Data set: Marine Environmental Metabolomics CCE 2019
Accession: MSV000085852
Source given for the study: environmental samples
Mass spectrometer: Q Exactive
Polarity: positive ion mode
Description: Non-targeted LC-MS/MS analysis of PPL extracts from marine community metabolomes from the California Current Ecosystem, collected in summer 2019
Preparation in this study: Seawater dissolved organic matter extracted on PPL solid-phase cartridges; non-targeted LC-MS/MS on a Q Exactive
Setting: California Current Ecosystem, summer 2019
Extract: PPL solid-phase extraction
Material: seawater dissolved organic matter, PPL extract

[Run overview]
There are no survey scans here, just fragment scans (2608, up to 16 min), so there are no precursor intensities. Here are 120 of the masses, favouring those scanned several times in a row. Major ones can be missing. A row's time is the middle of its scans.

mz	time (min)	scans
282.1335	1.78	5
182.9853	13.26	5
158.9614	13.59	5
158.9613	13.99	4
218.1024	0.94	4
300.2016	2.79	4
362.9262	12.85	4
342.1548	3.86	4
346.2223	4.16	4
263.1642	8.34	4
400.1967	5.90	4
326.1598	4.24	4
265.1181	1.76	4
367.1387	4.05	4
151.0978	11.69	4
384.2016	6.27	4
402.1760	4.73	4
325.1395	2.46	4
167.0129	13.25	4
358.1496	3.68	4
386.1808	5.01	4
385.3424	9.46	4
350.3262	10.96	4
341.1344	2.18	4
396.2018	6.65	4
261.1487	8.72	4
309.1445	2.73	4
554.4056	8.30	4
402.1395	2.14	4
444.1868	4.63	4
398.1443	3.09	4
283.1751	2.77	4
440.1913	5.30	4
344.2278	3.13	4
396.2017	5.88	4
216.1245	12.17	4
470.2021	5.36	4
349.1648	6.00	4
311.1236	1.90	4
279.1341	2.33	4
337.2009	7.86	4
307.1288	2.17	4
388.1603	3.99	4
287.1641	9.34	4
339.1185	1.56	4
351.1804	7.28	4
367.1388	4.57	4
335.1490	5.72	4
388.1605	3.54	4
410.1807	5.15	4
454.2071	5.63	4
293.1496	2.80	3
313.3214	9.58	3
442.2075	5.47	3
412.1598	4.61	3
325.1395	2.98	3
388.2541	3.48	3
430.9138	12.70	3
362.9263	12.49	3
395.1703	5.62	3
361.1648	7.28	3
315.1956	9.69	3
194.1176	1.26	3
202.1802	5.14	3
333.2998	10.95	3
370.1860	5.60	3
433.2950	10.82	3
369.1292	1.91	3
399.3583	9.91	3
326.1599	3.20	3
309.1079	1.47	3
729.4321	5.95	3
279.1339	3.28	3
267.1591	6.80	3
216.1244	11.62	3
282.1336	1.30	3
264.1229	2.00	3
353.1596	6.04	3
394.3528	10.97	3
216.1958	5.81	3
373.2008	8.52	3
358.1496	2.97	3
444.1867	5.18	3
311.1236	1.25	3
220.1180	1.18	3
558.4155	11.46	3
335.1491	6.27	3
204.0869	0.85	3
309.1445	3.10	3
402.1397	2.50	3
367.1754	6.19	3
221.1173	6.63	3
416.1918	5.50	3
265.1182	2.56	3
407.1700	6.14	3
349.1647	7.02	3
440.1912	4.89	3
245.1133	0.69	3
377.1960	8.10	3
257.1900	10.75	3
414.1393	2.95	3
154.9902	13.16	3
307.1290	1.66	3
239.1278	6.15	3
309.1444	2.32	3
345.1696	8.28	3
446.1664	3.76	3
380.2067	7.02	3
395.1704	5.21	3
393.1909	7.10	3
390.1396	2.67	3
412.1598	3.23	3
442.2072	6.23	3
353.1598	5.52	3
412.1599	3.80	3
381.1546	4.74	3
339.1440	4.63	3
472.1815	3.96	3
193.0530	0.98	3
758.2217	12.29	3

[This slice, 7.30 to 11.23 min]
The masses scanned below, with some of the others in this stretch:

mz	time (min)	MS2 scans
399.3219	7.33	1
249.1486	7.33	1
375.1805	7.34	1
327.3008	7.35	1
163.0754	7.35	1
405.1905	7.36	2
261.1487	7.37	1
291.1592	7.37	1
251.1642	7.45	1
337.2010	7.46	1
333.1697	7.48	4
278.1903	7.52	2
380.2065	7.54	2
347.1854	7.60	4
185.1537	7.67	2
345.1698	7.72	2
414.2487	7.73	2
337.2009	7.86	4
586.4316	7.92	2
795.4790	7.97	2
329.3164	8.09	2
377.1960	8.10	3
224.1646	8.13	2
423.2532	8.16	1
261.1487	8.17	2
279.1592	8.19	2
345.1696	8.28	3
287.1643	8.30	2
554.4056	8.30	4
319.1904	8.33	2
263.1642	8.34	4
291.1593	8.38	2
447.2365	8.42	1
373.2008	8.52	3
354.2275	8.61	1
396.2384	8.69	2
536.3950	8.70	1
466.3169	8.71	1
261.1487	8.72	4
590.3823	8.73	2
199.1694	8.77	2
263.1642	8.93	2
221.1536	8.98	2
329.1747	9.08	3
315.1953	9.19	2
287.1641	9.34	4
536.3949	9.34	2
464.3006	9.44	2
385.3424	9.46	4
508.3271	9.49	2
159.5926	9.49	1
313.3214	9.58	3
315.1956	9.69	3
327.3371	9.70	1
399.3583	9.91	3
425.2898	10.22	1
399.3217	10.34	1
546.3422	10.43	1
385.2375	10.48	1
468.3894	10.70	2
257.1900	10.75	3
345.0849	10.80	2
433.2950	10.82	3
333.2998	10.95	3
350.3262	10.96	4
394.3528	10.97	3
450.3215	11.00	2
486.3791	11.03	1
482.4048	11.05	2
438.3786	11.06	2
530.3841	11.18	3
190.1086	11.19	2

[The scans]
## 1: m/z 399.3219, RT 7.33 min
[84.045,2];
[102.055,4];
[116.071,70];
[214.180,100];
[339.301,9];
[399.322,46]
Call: Ion formula probably C22H43N2O4+.
Peaks: 399.322 C22H43N2O4+ precursor; 214.180 C12H24NO2+; 116.071 C5H10NO2+

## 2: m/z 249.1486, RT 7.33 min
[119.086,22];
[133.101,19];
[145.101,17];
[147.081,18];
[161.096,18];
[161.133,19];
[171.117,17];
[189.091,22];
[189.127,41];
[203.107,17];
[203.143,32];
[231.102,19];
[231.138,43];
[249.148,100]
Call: Likely formula C15H20O3 ([M+H]+, ion C15H21O3+).
Peaks: 249.148 C15H21O3+ precursor; 231.138 C15H19O2+; 203.143 C14H19O+; 203.107 C13H15O2+; 189.127 C13H17O+; 189.091 C12H13O2+; 171.117 C13H15+; 161.133 C12H17+; 147.081 C10H11O+; 119.086 C9H11+

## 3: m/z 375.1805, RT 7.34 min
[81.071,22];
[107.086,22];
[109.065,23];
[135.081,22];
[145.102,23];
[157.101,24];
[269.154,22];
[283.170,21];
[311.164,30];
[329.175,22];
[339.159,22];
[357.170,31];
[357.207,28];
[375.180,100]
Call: Composition C21H27O6+; not identified further.
Peaks: 375.180 C21H27O6+ precursor; 329.175 C20H25O4+; 311.164 C20H23O3+; 283.170 C19H23O2+; 269.154 C18H21O2+; 135.081 C9H11O+; 109.065 C7H9O+; 107.086 C8H11+; 81.071 C6H9+

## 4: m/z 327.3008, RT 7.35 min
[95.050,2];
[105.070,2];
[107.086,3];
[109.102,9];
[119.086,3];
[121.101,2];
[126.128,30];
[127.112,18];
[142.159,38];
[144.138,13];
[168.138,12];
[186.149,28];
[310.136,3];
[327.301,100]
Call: Ion formula probably C19H39N2O2+.
Peaks: 327.301 C19H39N2O2+ precursor; 186.149 C10H20NO2+; 168.138 C10H18NO+; 144.138 C8H18NO+; 142.159 C9H20N+; 127.112 C8H15O+; 126.128 C8H16N+; 119.086 C9H11+; 109.102 C8H13+; 107.086 C8H11+; 105.070 C8H9+; 95.050 C6H7O+

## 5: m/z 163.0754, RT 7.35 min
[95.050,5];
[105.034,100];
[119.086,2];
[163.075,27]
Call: Composition C10H11O2+; not identified further.
Peaks: 163.075 C10H11O2+ precursor; 105.034 C7H5O+; 95.050 C6H7O+

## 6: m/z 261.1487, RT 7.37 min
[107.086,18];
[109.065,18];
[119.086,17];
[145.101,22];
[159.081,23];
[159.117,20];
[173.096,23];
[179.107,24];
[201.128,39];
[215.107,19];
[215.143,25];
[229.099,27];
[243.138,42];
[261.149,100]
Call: Composition C16H21O3+; not identified further.
Peaks: 261.149 C16H21O3+ precursor; 243.138 C16H19O2+; 215.143 C15H19O+; 215.107 C14H15O2+; 201.128 C14H17O+; 179.107 C11H15O2+; 173.096 C12H13O+; 159.117 C12H15+; 159.081 C11H11O+; 119.086 C9H11+; 109.065 C7H9O+; 107.086 C8H11+

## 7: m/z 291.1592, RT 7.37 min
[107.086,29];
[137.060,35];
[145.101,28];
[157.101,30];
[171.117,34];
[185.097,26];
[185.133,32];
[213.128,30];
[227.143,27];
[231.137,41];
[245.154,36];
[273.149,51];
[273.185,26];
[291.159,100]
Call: Composition C17H23O4+; not identified further.
Peaks: 291.159 C17H23O4+ precursor; 273.149 C17H21O3+; 245.154 C16H21O2+; 227.143 C16H19O+; 213.128 C15H17O+; 185.133 C14H17+; 185.097 C13H13O+; 171.117 C13H15+; 137.060 C8H9O2+; 107.086 C8H11+

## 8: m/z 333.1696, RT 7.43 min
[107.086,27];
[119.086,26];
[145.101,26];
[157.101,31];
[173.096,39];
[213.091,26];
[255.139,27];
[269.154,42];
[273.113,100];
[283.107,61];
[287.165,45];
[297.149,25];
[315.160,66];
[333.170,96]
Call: Composition C19H25O5+; not identified further.
Peaks: 333.170 C19H25O5+ precursor; 315.160 C19H23O4+; 297.149 C19H21O3+; 287.165 C18H23O3+; 273.113 C16H17O4+; 269.154 C18H21O2+; 255.139 C17H19O2+; 213.091 C14H13O2+; 173.096 C12H13O+; 119.086 C9H11+; 107.086 C8H11+

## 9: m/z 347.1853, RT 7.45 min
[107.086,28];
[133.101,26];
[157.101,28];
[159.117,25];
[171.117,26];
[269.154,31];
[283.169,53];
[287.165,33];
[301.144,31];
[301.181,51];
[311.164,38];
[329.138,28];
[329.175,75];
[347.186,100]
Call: Composition C20H27O5+; not identified further.
Peaks: 347.186 C20H27O5+ precursor; 329.175 C20H25O4+; 311.164 C20H23O3+; 301.181 C19H25O3+; 301.144 C18H21O4+; 287.165 C18H23O3+; 283.169 C19H23O2+; 269.154 C18H21O2+; 171.117 C13H15+; 159.117 C12H15+; 107.086 C8H11+

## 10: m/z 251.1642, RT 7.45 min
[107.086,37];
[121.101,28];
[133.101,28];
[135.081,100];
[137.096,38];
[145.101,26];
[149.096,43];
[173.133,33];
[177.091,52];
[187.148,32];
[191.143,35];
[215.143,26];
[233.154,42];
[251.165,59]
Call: Likely formula C15H22O3 ([M+H]+, ion C15H23O3+).
Peaks: 251.165 C15H23O3+ precursor; 233.154 C15H21O2+; 215.143 C15H19O+; 191.143 C13H19O+; 187.148 C14H19+; 177.091 C11H13O2+; 173.133 C13H17+; 149.096 C10H13O+; 137.096 C9H13O+; 135.081 C9H11O+; 107.086 C8H11+

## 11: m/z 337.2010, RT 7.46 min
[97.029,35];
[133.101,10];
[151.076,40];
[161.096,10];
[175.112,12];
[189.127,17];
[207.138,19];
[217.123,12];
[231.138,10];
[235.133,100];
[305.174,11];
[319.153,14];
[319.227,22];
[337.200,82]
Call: Composition C19H29O5+; not identified further.
Peaks: 337.200 C19H29O5+ precursor; 235.133 C14H19O3+; 217.123 C14H17O2+; 207.138 C13H19O2+; 189.127 C13H17O+; 175.112 C12H15O+; 151.076 C9H11O2+; 97.029 C5H5O2+

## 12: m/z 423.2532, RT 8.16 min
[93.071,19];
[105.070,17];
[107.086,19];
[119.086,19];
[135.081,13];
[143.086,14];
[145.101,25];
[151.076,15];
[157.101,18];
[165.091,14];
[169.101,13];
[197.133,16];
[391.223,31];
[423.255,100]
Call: Composition C27H35O4+; not identified further.
Peaks: 423.255 C27H35O4+ precursor; 197.133 C15H17+; 169.101 C13H13+; 165.091 C10H13O2+; 151.076 C9H11O2+; 143.086 C11H11+; 135.081 C9H11O+; 119.086 C9H11+; 107.086 C8H11+; 105.070 C8H9+; 93.071 C7H9+

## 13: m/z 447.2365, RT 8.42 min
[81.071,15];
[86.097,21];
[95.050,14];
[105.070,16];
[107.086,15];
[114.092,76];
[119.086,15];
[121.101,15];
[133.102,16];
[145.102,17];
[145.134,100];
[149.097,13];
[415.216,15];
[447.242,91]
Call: Low-mass fragments fit 149.097 C10H13O+, 145.134 C7H17N2O+, 119.086 C9H11+, 114.092 C6H12NO+, 107.086 C8H11+, 105.070 C8H9+, 95.050 C6H7O+, 86.097 C5H12N+, 81.071 C6H9+. Commonly read as 86.097 (leucine or isoleucine immonium), though other structures fit. Formula: undetermined. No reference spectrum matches.

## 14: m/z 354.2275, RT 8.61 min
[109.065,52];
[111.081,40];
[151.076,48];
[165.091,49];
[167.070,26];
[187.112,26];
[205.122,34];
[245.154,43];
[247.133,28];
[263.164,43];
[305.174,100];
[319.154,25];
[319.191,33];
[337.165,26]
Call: Likely formula C19H28O5 ([M+NH4]+, ion C19H32NO5+).
Peaks: 319.191 C19H27O4+; 263.164 C16H23O3+; 245.154 C16H21O2+; 205.122 C13H17O2+; 187.112 C13H15O+; 167.070 C9H11O3+; 165.091 C10H13O2+; 151.076 C9H11O2+; 111.081 C7H11O+; 109.065 C7H9O+

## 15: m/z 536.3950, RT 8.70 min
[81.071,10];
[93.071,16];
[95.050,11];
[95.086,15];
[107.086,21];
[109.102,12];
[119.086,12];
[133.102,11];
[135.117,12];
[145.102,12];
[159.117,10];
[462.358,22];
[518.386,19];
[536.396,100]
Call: Composition C31H54NO6+; not identified further.
Peaks: 536.396 C31H54NO6+ precursor; 518.386 C31H52NO5+; 159.117 C12H15+; 135.117 C10H15+; 119.086 C9H11+; 109.102 C8H13+; 107.086 C8H11+; 95.086 C7H11+; 95.050 C6H7O+; 93.071 C7H9+; 81.071 C6H9+

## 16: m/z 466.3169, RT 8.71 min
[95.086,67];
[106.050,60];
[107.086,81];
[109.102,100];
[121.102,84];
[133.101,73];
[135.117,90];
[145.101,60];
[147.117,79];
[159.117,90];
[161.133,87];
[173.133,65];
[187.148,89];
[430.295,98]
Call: Likely formula C26H43NO6 ([M+H]+, ion C26H44NO6+).
Peaks: 187.148 C14H19+; 173.133 C13H17+; 161.133 C12H17+; 159.117 C12H15+; 147.117 C11H15+; 135.117 C10H15+; 109.102 C8H13+; 107.086 C8H11+; 106.050 C3H8NO3+; 95.086 C7H11+

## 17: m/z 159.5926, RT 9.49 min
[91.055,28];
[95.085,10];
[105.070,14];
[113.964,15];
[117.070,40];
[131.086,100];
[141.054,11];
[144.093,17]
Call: Formula: undetermined. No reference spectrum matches.

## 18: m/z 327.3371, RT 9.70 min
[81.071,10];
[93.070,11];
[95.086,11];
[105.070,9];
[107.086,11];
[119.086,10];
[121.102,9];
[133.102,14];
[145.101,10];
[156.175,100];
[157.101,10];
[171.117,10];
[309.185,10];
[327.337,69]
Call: Ion formula probably C20H43N2O+. The call may need more than this one scan.
Peaks: 327.337 C20H43N2O+ precursor; 156.175 C10H22N+; 119.086 C9H11+; 107.086 C8H11+; 105.070 C8H9+; 95.086 C7H11+; 93.070 C7H9+; 81.071 C6H9+

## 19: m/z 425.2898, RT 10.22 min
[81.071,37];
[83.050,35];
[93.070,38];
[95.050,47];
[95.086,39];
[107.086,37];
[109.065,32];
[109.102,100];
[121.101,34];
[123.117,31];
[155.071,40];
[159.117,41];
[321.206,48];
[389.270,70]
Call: Likely formula C24H40O6 ([M+H]+, ion C24H41O6+).
Peaks: 389.270 C24H37O4+; 159.117 C12H15+; 155.071 C8H11O3+; 123.117 C9H15+; 109.102 C8H13+; 109.065 C7H9O+; 107.086 C8H11+; 95.086 C7H11+; 95.050 C6H7O+; 93.070 C7H9+; 83.050 C5H7O+; 81.071 C6H9+

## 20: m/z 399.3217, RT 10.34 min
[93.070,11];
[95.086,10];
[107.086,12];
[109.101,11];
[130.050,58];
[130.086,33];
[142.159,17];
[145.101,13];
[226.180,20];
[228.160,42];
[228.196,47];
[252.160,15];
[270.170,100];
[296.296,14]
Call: Likely formula C22H42N2O4 ([M+H]+, ion C22H43N2O4+).
Peaks: 296.296 C19H38NO+; 228.160 C12H22NO3+; 226.180 C13H24NO2+; 142.159 C9H20N+; 130.086 C6H12NO2+; 130.050 C5H8NO3+; 109.101 C8H13+; 107.086 C8H11+; 95.086 C7H11+; 93.070 C7H9+

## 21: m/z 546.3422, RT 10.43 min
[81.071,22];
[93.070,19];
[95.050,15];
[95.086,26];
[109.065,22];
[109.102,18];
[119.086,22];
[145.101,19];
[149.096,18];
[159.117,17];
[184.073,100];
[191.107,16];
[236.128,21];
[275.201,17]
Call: Tentative formulas, best first: C31H48NO7+, score 0.80. Assuming C31H48NO7+: fragments: 275.201 C18H27O2+, 236.128 C13H18NO3+, 191.107 C12H15O2+, 159.117 C12H15+, 149.096 C10H13O+, 119.086 C9H11+, 109.102 C8H13+, 109.065 C7H9O+, 95.086 C7H11+, 95.050 C6H7O+, 93.070 C7H9+, 81.071 C6H9+. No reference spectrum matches.

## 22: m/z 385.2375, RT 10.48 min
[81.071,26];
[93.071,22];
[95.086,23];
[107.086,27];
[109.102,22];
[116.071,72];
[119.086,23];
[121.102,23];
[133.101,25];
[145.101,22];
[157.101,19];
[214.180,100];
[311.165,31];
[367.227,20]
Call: Ion formula probably C24H33O4+.
Structure candidates for C24H32O4 [M+H]+, most likely first: Etynodiol diacetate, C#CC1(OC(C)=O)CCC2C3CCC4=CC(OC(C)=O)CCC4C3CCC21C: 18%; Resibufogenin, CC12CCC(O)CC1CCC1C2CCC2(C)C(c3ccc(=O)oc3)CC3OC312: 5%; none of these: 77%
Peaks: 311.165 C20H23O3+; 119.086 C9H11+; 109.102 C8H13+; 107.086 C8H11+; 95.086 C7H11+; 93.071 C7H9+; 81.071 C6H9+

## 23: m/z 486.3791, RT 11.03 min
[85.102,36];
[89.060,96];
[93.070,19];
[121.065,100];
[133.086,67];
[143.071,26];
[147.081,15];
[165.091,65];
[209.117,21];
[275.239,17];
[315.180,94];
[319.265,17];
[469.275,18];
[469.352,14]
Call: Likely formula C27H48O6 ([M+NH4]+, ion C27H52NO6+).
Peaks: 209.117 C12H17O3+; 165.091 C10H13O2+; 147.081 C10H11O+; 143.071 C7H11O3+; 121.065 C8H9O+; 93.070 C7H9+; 85.102 C6H13+

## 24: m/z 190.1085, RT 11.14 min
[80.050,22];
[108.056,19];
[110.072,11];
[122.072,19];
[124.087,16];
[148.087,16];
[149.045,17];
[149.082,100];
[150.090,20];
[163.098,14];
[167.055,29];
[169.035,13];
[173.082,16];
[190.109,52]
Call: Ion formula probably C9H12N5+.
Peaks: 190.109 C9H12N5+ precursor; 173.082 C9H9N4+; 163.098 C8H11N4+; 150.090 C7H10N4+•; 149.082 C7H9N4+; 148.087 C8H10N3+; 124.087 C6H10N3+; 122.072 C6H8N3+; 110.072 C5H8N3+; 108.056 C5H6N3+; 80.050 C5H6N+

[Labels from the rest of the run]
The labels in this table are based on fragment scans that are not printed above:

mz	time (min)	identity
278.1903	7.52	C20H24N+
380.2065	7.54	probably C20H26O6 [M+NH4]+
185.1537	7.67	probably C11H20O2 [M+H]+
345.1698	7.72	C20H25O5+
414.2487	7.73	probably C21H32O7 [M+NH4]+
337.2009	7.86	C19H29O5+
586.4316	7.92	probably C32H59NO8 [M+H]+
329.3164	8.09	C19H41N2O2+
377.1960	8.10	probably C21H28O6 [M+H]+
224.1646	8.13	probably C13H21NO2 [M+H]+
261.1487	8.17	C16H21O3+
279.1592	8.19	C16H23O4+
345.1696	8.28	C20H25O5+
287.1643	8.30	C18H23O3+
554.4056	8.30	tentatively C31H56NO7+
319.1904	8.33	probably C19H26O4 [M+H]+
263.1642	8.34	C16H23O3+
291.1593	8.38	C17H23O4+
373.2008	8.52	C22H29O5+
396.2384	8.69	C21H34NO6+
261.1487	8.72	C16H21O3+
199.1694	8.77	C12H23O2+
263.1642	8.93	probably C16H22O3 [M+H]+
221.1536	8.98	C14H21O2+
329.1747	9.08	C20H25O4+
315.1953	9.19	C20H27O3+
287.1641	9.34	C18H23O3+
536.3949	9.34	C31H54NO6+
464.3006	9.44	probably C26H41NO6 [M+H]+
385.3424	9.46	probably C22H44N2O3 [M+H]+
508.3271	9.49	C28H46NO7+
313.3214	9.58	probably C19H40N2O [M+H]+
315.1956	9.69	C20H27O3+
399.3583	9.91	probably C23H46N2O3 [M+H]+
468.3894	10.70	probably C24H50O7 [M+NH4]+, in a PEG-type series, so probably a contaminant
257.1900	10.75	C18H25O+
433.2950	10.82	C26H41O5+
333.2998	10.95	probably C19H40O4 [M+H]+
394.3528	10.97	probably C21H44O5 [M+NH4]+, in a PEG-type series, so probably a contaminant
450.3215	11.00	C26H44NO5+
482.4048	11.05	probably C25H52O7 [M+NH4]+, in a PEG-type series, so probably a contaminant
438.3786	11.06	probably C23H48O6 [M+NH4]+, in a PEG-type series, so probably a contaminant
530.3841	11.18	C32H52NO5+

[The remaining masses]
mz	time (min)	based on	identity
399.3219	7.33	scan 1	tentatively C22H43N2O4+
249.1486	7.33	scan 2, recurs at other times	probably C15H20O3 [M+H]+ (perhaps background, or a peak's tail)
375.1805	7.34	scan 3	C21H27O6+
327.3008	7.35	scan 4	tentatively C19H39N2O2+
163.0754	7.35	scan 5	C10H11O2+
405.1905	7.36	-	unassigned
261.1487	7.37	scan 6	C16H21O3+
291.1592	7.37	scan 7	C17H23O4+
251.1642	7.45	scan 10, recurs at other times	probably C15H22O3 [M+H]+ (perhaps background, or a peak's tail)
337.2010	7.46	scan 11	C19H29O5+
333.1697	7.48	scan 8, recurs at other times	C19H25O5+ (perhaps background, or a peak's tail)
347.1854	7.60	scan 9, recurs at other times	C20H27O5+ (perhaps background, or a peak's tail)
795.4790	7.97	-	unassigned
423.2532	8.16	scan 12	C27H35O4+
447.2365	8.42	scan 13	unassigned
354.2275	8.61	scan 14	probably C19H28O5 [M+NH4]+
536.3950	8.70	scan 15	C31H54NO6+
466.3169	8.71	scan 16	probably C26H43NO6 [M+H]+
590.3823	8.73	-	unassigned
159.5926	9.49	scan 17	unassigned
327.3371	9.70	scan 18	tentatively C20H43N2O+
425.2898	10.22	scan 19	probably C24H40O6 [M+H]+
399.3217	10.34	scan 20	probably C22H42N2O4 [M+H]+
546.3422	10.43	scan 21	unassigned
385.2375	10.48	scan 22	tentatively C24H33O4+
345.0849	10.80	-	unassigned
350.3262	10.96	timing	probably [M+NH4]+ of the molecule that gives 333.2998 (C19H40O4)
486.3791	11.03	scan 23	probably C27H48O6 [M+NH4]+
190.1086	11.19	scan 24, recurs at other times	tentatively C9H12N5+ (perhaps background, or a peak's tail)

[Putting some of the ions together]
- At 10.95 min, 2 masses probably come from one molecule, C19H40O4: 333.2998 [M+H]+ and 350.3262 [M+NH4]+.